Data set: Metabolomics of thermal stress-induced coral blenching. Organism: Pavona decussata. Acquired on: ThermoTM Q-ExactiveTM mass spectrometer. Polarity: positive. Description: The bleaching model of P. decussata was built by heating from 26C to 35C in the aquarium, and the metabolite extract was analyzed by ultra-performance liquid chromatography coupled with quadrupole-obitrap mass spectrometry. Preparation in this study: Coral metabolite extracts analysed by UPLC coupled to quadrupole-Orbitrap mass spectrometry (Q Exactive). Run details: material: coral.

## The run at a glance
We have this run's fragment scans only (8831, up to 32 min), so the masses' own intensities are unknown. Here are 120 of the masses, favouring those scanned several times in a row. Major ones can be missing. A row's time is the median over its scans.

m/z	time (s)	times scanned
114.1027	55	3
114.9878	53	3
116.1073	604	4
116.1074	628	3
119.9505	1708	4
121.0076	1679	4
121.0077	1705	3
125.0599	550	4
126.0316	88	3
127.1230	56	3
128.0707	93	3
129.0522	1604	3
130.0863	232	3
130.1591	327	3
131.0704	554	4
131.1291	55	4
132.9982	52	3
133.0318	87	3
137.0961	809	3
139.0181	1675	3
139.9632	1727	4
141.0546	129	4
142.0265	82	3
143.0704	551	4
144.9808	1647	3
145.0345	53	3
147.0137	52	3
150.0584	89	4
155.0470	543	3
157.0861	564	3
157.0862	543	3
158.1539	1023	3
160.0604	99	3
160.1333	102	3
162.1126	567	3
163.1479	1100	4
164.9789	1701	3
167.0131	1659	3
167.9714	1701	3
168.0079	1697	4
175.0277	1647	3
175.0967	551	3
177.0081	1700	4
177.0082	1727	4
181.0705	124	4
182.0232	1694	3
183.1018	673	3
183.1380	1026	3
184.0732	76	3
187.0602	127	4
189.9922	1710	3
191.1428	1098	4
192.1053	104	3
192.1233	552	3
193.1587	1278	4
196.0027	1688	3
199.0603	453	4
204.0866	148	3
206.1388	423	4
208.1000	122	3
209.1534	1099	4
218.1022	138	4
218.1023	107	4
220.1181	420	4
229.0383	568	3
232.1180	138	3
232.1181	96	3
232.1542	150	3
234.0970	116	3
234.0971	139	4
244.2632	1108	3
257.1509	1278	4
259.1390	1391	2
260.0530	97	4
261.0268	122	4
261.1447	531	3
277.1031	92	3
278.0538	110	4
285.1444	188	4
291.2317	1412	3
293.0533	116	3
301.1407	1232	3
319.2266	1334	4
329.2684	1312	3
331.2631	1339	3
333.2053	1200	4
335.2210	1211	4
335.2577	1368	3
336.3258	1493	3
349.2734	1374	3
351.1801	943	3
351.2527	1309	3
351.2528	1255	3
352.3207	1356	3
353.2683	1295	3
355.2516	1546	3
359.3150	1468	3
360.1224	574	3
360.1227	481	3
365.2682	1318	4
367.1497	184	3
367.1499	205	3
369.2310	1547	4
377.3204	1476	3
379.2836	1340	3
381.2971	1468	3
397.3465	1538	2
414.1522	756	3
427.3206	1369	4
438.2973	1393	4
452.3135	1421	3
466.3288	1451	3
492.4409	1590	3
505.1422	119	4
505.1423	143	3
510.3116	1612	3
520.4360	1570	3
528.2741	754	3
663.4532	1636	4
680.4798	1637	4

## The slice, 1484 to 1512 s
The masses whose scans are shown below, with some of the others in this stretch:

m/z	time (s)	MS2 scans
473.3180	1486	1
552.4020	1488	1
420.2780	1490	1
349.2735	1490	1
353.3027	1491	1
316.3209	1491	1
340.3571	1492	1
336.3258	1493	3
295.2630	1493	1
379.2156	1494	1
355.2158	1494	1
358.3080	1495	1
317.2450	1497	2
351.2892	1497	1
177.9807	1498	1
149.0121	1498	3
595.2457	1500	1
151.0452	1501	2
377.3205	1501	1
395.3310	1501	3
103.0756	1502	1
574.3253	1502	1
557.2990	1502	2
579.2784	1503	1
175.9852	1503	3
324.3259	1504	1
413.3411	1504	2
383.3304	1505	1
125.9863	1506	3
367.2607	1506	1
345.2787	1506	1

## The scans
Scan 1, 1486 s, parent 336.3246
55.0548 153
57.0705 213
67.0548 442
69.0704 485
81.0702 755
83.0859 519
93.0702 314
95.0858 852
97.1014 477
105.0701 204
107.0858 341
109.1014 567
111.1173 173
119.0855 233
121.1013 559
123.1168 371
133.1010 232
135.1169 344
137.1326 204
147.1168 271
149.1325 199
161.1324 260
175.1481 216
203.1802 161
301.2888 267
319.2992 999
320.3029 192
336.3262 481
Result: C22H42NO+; most likely C22H41NO as [M+H]+. No structure assigned. Confidence 0.93.
Assigned peaks: 55.0548 = C4H7+ | 57.0705 = C4H9+ | 67.0548 = C5H7+ | 69.0704 = C5H9+ | 81.0702 = C6H9+ | 83.0859 = C6H11+ | 93.0702 = C7H9+ | 95.0858 = C7H11+ | 97.1014 = C7H13+ | 105.0701 = C8H9+ | 107.0858 = C8H11+ | 109.1014 = C8H13+ | 111.1173 = C8H15+ | 119.0855 = C9H11+ | 121.1013 = C9H13+ | 123.1168 = C9H15+ | 133.1010 = C10H13+ | 135.1169 = C10H15+ | 137.1326 = C10H17+ | 147.1168 = C11H15+ | 149.1325 = C11H17+ | 161.1324 = C12H17+ | 175.1481 = C13H19+ | 301.2888 = C22H37+ loss of H2O + NH3 | 319.2992 = C22H39O+ loss of NH3 | 336.3262 = precursor

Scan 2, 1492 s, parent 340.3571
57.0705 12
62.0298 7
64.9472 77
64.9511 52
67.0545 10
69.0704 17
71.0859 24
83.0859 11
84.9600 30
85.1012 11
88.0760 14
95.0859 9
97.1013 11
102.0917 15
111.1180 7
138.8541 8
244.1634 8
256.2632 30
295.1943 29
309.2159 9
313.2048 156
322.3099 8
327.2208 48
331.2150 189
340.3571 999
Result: Tentative composition C22H46NO+. The call may need more than this one scan.

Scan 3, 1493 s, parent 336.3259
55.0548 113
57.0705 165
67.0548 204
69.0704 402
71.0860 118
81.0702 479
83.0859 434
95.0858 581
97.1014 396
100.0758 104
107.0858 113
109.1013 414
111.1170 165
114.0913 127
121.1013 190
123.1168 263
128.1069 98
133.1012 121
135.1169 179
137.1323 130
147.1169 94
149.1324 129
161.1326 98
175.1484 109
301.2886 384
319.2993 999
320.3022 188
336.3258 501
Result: Composition C22H42NO+; not identified further. Confidence 0.99.
Assigned peaks: 55.0548 = C4H7+ | 57.0705 = C4H9+ | 67.0548 = C5H7+ | 69.0704 = C5H9+ | 71.0860 = C5H11+ | 81.0702 = C6H9+ | 83.0859 = C6H11+ | 95.0858 = C7H11+ | 97.1014 = C7H13+ | 100.0758 = C5H10NO+ | 107.0858 = C8H11+ | 109.1013 = C8H13+ | 111.1170 = C8H15+ | 114.0913 = C6H12NO+ | 121.1013 = C9H13+ | 123.1168 = C9H15+ | 128.1069 = C7H14NO+ | 133.1012 = C10H13+ | 135.1169 = C10H15+ | 137.1323 = C10H17+ | 147.1169 = C11H15+ | 149.1324 = C11H17+ | 161.1326 = C12H17+ | 175.1484 = C13H19+ | 301.2886 = C22H37+ loss of H2O + NH3 | 319.2993 = C22H39O+ loss of NH3 | 336.3258 = precursor

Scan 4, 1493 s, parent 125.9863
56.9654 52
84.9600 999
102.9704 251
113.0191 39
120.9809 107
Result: Probably not a sample metabolite as such: calcium adduct ion, CaC3H4NO2+. Confidence 0.65.

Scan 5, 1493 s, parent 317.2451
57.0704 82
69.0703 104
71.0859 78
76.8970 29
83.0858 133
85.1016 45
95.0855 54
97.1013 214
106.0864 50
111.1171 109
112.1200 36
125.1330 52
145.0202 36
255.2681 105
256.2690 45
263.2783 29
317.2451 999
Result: Composition C19H34NaO2+; not identified further. Another ion of the same compound would help confirm this. Confidence 0.93.
Assigned peaks: 57.0704 = C4H9+ | 69.0703 = C5H9+ | 71.0859 = C5H11+ | 83.0858 = C6H11+ | 85.1016 = C6H13+ | 95.0855 = C7H11+ | 97.1013 = C7H13+ | 111.1171 = C8H15+ | 125.1330 = C9H17+ | 317.2451 = precursor

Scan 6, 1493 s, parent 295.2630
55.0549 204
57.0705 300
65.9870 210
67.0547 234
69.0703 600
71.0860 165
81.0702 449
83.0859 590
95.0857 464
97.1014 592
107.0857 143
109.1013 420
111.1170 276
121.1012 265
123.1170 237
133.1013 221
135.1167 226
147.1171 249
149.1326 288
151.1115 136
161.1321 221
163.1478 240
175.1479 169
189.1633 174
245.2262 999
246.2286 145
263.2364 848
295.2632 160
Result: Tentatively the lipid FA 18:1;O methyl ester (C19H36O3, [M+H-H2O]+). Confidence 0.66.
Assigned peaks: 55.0549 = C4H7+ | 57.0705 = C4H9+ | 67.0547 = C5H7+ | 69.0703 = C5H9+ | 71.0860 = C5H11+ | 81.0702 = C6H9+ | 83.0859 = C6H11+ | 95.0857 = C7H11+ | 97.1014 = C7H13+ | 107.0857 = C8H11+ | 109.1013 = C8H13+ | 111.1170 = C8H15+ | 121.1012 = C9H13+ | 123.1170 = C9H15+ | 133.1013 = C10H13+ | 135.1167 = C10H15+ | 147.1171 = C11H15+ | 149.1326 = C11H17+ | 151.1115 = C10H15O+ | 161.1321 = C12H17+ | 163.1478 = C12H19+ | 245.2262 = C18H29+ | 263.2364 = C18H31O+ loss of CH4O | 295.2632 = precursor

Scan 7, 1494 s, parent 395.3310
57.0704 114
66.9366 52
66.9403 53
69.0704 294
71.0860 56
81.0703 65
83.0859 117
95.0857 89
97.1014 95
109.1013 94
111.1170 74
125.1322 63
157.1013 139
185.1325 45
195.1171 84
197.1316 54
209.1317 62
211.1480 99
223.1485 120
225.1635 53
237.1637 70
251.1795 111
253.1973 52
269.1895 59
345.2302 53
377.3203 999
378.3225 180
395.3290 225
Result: Composition C28H43O+; not identified further. Confidence 0.99.
Assigned peaks: 57.0704 = C4H9+ | 69.0704 = C5H9+ | 71.0860 = C5H11+ | 81.0703 = C6H9+ | 83.0859 = C6H11+ | 95.0857 = C7H11+ | 97.1014 = C7H13+ | 109.1013 = C8H13+ | 111.1170 = C8H15+ | 125.1322 = C9H17+ | 157.1013 = C12H13+ | 185.1325 = C14H17+ | 195.1171 = C15H15+ | 211.1480 = C16H19+ | 223.1485 = C17H19+ | 225.1635 = C17H21+ | 237.1637 = C18H21+ | 251.1795 = C19H23+ | 269.1895 = C19H25O+ | 377.3203 = C28H41+ loss of H2O | 395.3290 = precursor

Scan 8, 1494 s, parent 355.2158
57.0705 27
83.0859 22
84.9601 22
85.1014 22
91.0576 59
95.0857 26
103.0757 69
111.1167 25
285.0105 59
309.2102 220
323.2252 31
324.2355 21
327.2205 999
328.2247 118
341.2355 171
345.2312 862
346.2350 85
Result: Mass differences fit CO to 327.2205, CH2O2 to 309.2102. Low-mass fragments fit 103.0757 C5H11O2+.

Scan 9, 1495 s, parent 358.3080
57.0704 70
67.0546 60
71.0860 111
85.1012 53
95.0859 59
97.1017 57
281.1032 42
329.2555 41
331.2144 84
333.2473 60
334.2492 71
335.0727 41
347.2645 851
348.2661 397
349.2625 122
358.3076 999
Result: Appears at about the same time as scan 1, and together they fit one molecule, C22H41NO, as [M+H]+ there and [M+Na]+ here. So this ion is probably C22H41NNaO+.

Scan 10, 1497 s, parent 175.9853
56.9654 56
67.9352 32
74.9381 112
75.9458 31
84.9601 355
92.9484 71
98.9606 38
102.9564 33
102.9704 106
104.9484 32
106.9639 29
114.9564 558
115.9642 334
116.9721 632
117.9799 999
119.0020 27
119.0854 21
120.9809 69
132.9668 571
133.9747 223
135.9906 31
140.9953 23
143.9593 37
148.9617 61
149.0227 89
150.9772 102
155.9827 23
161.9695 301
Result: Reads as inorganic or metal-containing ion. Confidence 0.80.

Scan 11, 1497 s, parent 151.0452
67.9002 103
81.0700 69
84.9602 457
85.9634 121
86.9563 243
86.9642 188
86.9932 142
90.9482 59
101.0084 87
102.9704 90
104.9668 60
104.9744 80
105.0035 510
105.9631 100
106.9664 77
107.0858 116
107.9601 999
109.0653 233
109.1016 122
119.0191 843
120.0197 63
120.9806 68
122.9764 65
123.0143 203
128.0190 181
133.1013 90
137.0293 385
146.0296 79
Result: Mass differences fit C2H4 to 123.0143, CH4O to 119.0191, C2H6O to 105.0035.

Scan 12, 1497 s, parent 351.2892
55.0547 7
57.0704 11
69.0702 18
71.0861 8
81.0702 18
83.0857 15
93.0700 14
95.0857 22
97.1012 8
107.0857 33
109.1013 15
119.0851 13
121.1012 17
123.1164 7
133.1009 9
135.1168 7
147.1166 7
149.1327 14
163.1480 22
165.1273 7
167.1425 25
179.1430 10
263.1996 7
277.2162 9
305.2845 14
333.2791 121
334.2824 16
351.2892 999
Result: Tentatively 3,4-Dimethyl-5-pentyl-2-furanundecanoic acid, CCCCCc1oc(CCCCCCCCCCC(=O)O)c(C)c1C or a related isomer (C22H38O3, [M+H]+). Confidence 0.62.
Assigned peaks: 55.0547 = C4H7+ | 57.0704 = C4H9+ | 69.0702 = C5H9+ | 71.0861 = C5H11+ | 81.0702 = C6H9+ | 83.0857 = C6H11+ | 93.0700 = C7H9+ | 95.0857 = C7H11+ | 97.1012 = C7H13+ | 107.0857 = C8H11+ | 109.1013 = C8H13+ | 119.0851 = C9H11+ | 121.1012 = C9H13+ | 123.1164 = C9H15+ | 133.1009 = C10H13+ | 135.1168 = C10H15+ | 147.1166 = C11H15+ | 149.1327 = C11H17+ | 163.1480 = C12H19+ | 165.1273 = C11H17O+ | 167.1425 = C11H19O+ | 179.1430 = C12H19O+ | 277.2162 = C18H29O2+ loss of C4H10O | 305.2845 = C21H37O+ loss of CH2O2 | 333.2791 = C22H37O2+ loss of H2O | 351.2892 = precursor

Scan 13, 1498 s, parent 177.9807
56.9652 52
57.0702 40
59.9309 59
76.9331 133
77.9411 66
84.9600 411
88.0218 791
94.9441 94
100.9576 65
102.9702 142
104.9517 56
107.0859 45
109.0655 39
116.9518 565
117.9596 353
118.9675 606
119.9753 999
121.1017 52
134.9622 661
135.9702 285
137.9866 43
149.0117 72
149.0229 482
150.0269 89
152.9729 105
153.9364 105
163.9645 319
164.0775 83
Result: Reads as inorganic or metal-containing ion. Confidence 0.80.

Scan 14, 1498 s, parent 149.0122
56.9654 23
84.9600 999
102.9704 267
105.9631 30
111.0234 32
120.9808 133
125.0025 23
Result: Probably not a sample metabolite as such: calcium adduct ion, CaC3H9O4+. Confidence 0.72.

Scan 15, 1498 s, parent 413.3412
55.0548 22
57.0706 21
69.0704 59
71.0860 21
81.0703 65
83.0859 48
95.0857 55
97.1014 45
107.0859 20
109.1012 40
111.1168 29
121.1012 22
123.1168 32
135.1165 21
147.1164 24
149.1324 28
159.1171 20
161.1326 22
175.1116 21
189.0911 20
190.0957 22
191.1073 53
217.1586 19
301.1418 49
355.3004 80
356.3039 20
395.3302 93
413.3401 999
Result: Composition C28H45O2+; not identified further. Confidence 0.99. Likely class: Steroids and steroid derivatives.
Assigned peaks: 55.0548 = C4H7+ | 57.0706 = C4H9+ | 69.0704 = C5H9+ | 71.0860 = C5H11+ | 81.0703 = C6H9+ | 83.0859 = C6H11+ | 95.0857 = C7H11+ | 97.1014 = C7H13+ | 107.0859 = C8H11+ | 109.1012 = C8H13+ | 111.1168 = C8H15+ | 121.1012 = C9H13+ | 123.1168 = C9H15+ | 135.1165 = C10H15+ | 147.1164 = C11H15+ | 149.1324 = C11H17+ | 159.1171 = C12H15+ | 161.1326 = C12H17+ | 175.1116 = C12H15O+ | 189.0911 = C12H13O2+ | 191.1073 = C12H15O2+ | 217.1586 = C15H21O+ | 355.3004 = C25H39O+ loss of C3H6O | 395.3302 = C28H43O+ loss of H2O | 413.3401 = precursor

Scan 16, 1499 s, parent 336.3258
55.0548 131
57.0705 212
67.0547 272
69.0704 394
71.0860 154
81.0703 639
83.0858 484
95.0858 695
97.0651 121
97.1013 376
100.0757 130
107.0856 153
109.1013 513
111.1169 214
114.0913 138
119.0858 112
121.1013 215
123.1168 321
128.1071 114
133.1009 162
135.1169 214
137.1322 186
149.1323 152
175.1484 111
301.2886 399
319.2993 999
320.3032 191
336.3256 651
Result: C22H42NO+; most likely C22H41NO as [M+H]+. No structure assigned. Confidence 0.93.
Assigned peaks: 55.0548 = C4H7+ | 57.0705 = C4H9+ | 67.0547 = C5H7+ | 69.0704 = C5H9+ | 71.0860 = C5H11+ | 81.0703 = C6H9+ | 83.0858 = C6H11+ | 95.0858 = C7H11+ | 97.0651 = C6H9O+ | 97.1013 = C7H13+ | 100.0757 = C5H10NO+ | 107.0856 = C8H11+ | 109.1013 = C8H13+ | 111.1169 = C8H15+ | 114.0913 = C6H12NO+ | 119.0858 = C9H11+ | 121.1013 = C9H13+ | 123.1168 = C9H15+ | 128.1071 = C7H14NO+ | 133.1009 = C10H13+ | 135.1169 = C10H15+ | 137.1322 = C10H17+ | 149.1323 = C11H17+ | 175.1484 = C13H19+ | 301.2886 = C22H37+ loss of H2O + NH3 | 319.2993 = C22H39O+ loss of NH3 | 336.3256 = precursor

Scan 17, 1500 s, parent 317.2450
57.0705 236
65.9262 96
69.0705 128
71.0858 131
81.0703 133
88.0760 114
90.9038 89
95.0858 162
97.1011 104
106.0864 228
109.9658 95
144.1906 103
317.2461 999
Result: Composition C19H34NaO2+; not identified further. Another ion of the same compound would help confirm this. Confidence 0.95.
Assigned peaks: 57.0705 = C4H9+ | 69.0705 = C5H9+ | 71.0858 = C5H11+ | 81.0703 = C6H9+ | 95.0858 = C7H11+ | 97.1011 = C7H13+ | 317.2461 = precursor

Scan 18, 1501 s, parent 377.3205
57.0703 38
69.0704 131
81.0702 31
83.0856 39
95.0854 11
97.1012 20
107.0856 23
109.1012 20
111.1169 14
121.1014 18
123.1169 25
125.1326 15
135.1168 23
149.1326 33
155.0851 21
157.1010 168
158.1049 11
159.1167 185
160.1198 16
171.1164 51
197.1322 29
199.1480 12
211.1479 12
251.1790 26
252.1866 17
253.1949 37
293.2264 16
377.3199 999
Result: Composition C28H41+; not identified further. Confidence 0.99.
Assigned peaks: 57.0703 = C4H9+ | 69.0704 = C5H9+ | 81.0702 = C6H9+ | 83.0856 = C6H11+ | 95.0854 = C7H11+ | 97.1012 = C7H13+ | 107.0856 = C8H11+ | 109.1012 = C8H13+ | 111.1169 = C8H15+ | 121.1014 = C9H13+ | 123.1169 = C9H15+ | 125.1326 = C9H17+ | 135.1168 = C10H15+ | 149.1326 = C11H17+ | 155.0851 = C12H11+ | 157.1010 = C12H13+ | 159.1167 = C12H15+ | 171.1164 = C13H15+ | 197.1322 = C15H17+ | 199.1480 = C15H19+ | 211.1479 = C16H19+ | 251.1790 = C19H23+ | 253.1949 = C19H25+ | 293.2264 = C22H29+ loss of C6H12 | 377.3199 = precursor
Candidates for C28H44O2 [M+H-2H2O]+, with the chance of each: CC1=C(C=CC2=CCCC3(C)C2CCC3C(C)C=CC(C)C(C)C)CC(O)CC1O: 0.06 | CC(C)C(C)C=CC(C)C1CCC2C3=C(CCC21C)C1(C)CCC(O)CC1(O)C=C3 (in silico): 0.05 | other: 0.89

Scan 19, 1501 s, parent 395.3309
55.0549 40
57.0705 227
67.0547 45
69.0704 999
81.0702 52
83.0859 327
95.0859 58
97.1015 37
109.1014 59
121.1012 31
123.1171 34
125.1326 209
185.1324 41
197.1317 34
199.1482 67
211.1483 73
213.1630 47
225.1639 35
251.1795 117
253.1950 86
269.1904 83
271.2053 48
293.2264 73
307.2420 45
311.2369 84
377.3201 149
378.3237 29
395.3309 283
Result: Composition C28H43O+; not identified further. Confidence 1.00. Likely class: Steroids and steroid derivatives.
Assigned peaks: 57.0705 = C4H9+ | 67.0547 = C5H7+ | 69.0704 = C5H9+ | 81.0702 = C6H9+ | 83.0859 = C6H11+ | 95.0859 = C7H11+ | 109.1014 = C8H13+ | 125.1326 = C9H17+ | 185.1324 = C14H17+ | 199.1482 = C15H19+ | 211.1483 = C16H19+ | 251.1795 = C19H23+ | 253.1950 = C19H25+ | 269.1904 = C19H25O+ | 271.2053 = C19H27O+ | 293.2264 = C22H29+ | 307.2420 = C23H31+ loss of C5H12O | 311.2369 = C22H31O+ loss of C6H12 | 377.3201 = C28H41+ loss of H2O | 395.3309 = precursor

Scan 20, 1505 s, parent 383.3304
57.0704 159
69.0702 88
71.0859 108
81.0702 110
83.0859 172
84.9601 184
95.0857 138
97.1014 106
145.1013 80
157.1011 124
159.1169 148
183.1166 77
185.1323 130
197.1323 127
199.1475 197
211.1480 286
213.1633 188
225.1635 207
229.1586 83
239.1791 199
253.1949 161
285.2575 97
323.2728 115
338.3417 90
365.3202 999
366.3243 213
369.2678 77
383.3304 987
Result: Composition C27H43O+; not identified further. Confidence 1.00.
Assigned peaks: 57.0704 = C4H9+ | 69.0702 = C5H9+ | 71.0859 = C5H11+ | 81.0702 = C6H9+ | 83.0859 = C6H11+ | 95.0857 = C7H11+ | 97.1014 = C7H13+ | 145.1013 = C11H13+ | 157.1011 = C12H13+ | 159.1169 = C12H15+ | 183.1166 = C14H15+ | 185.1323 = C14H17+ | 197.1323 = C15H17+ | 199.1475 = C15H19+ | 211.1480 = C16H19+ | 213.1633 = C16H21+ | 225.1635 = C17H21+ | 229.1586 = C16H21O+ | 239.1791 = C18H23+ | 253.1949 = C19H25+ | 285.2575 = C21H33+ loss of C6H10O | 323.2728 = C24H35+ loss of C3H8O | 365.3202 = C27H41+ loss of H2O | 383.3304 = precursor
Candidates, with the chance of each: CC(C)CCCC(C)C1CC=C2C3=C(CCC21C)C1(C)CCC(O)CC1=CC3 as [M+H]+: 0.08 | CC(C)CCCC(C)C1CCC2C3C(O)C=C4CC(O)CCC4(C)C3CC(O)C12C as [M+H-2H2O]+: 0.06 | other: 0.86

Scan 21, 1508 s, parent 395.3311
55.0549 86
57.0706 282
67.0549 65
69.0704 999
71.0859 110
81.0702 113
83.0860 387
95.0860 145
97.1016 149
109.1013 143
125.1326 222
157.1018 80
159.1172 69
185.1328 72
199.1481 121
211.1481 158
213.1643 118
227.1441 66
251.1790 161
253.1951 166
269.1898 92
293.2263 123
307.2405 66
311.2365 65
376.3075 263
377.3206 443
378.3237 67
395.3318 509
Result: Composition C28H43O+; not identified further. Confidence 1.00.
Assigned peaks: 55.0549 = C4H7+ | 57.0706 = C4H9+ | 67.0549 = C5H7+ | 69.0704 = C5H9+ | 71.0859 = C5H11+ | 81.0702 = C6H9+ | 83.0860 = C6H11+ | 95.0860 = C7H11+ | 97.1016 = C7H13+ | 109.1013 = C8H13+ | 125.1326 = C9H17+ | 157.1018 = C12H13+ | 159.1172 = C12H15+ | 185.1328 = C14H17+ | 199.1481 = C15H19+ | 211.1481 = C16H19+ | 213.1643 = C16H21+ | 227.1441 = C16H19O+ | 251.1790 = C19H23+ | 253.1951 = C19H25+ | 269.1898 = C19H25O+ | 293.2263 = C22H29+ | 311.2365 = C22H31O+ loss of C6H12 | 377.3206 = C28H41+ loss of H2O | 395.3318 = precursor

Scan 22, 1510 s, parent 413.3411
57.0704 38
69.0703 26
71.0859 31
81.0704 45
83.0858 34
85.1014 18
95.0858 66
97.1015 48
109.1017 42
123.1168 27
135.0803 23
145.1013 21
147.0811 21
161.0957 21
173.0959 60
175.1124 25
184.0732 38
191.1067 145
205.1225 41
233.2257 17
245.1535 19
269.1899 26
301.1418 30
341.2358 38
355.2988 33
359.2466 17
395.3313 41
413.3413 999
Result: Composition C28H45O2+; not identified further. Confidence 1.00.
Assigned peaks: 57.0704 = C4H9+ | 69.0703 = C5H9+ | 71.0859 = C5H11+ | 81.0704 = C6H9+ | 83.0858 = C6H11+ | 85.1014 = C6H13+ | 95.0858 = C7H11+ | 97.1015 = C7H13+ | 109.1017 = C8H13+ | 123.1168 = C9H15+ | 135.0803 = C9H11O+ | 145.1013 = C11H13+ | 147.0811 = C10H11O+ | 161.0957 = C11H13O+ | 173.0959 = C12H13O+ | 175.1124 = C12H15O+ | 191.1067 = C12H15O2+ | 205.1225 = C13H17O2+ | 245.1535 = C16H21O2+ | 269.1899 = C19H25O+ | 355.2988 = C25H39O+ loss of C3H6O | 395.3313 = C28H43O+ loss of H2O | 413.3413 = precursor

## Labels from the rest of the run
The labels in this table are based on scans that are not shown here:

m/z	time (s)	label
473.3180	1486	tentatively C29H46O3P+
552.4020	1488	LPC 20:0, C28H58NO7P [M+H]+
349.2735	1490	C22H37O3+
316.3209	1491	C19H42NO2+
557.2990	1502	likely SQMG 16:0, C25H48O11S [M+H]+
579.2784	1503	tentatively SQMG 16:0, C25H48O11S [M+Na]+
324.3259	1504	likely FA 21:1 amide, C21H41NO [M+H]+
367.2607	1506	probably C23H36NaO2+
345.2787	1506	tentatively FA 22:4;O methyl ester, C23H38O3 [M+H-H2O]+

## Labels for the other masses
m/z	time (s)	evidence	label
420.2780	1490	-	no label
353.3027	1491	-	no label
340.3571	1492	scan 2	tentatively C22H46NO+
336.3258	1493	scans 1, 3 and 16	probably C22H41NO [M+H]+
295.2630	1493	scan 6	tentatively FA 18:1;O methyl ester, C19H36O3 [M+H-H2O]+
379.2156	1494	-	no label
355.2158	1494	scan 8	no label
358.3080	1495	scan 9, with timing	probably [M+Na]+ of the molecule that gives 336.3258 (C22H41NO)
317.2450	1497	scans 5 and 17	probably C19H34NaO2+
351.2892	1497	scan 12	tentatively 3,4-Dimethyl-5-pentyl-2-furanundecanoic acid or an isomer, C22H38O3 [M+H]+
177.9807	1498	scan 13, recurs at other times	probably an inorganic or metal-containing ion (perhaps background, or a peak's tail)
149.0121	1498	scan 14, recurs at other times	probably a calcium adduct ion (perhaps background, or a peak's tail)
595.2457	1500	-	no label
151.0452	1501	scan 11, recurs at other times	no label (perhaps background, or a peak's tail)
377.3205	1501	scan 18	C28H41+
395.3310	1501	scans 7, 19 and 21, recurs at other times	C28H43O+ (perhaps background, or a peak's tail)
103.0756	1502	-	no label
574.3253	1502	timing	probably [M+NH4]+ of the molecule that gives 557.2990 (likely SQMG 16:0)
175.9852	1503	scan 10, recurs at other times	probably an inorganic or metal-containing ion (perhaps background, or a peak's tail)
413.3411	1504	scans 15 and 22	C28H45O2+
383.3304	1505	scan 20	C27H43O+
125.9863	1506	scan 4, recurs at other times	probably a calcium adduct ion (perhaps background, or a peak's tail)

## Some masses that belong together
- At 1493 s, 2 masses probably come from one molecule, C22H41NO: 336.3258 [M+H]+ and 358.3080 [M+Na]+.
- At 1502 s, 2 masses probably come from one molecule, likely SQMG 16:0 (C25H48O11S): 557.2990 [M+H]+ and 574.3253 [M+NH4]+.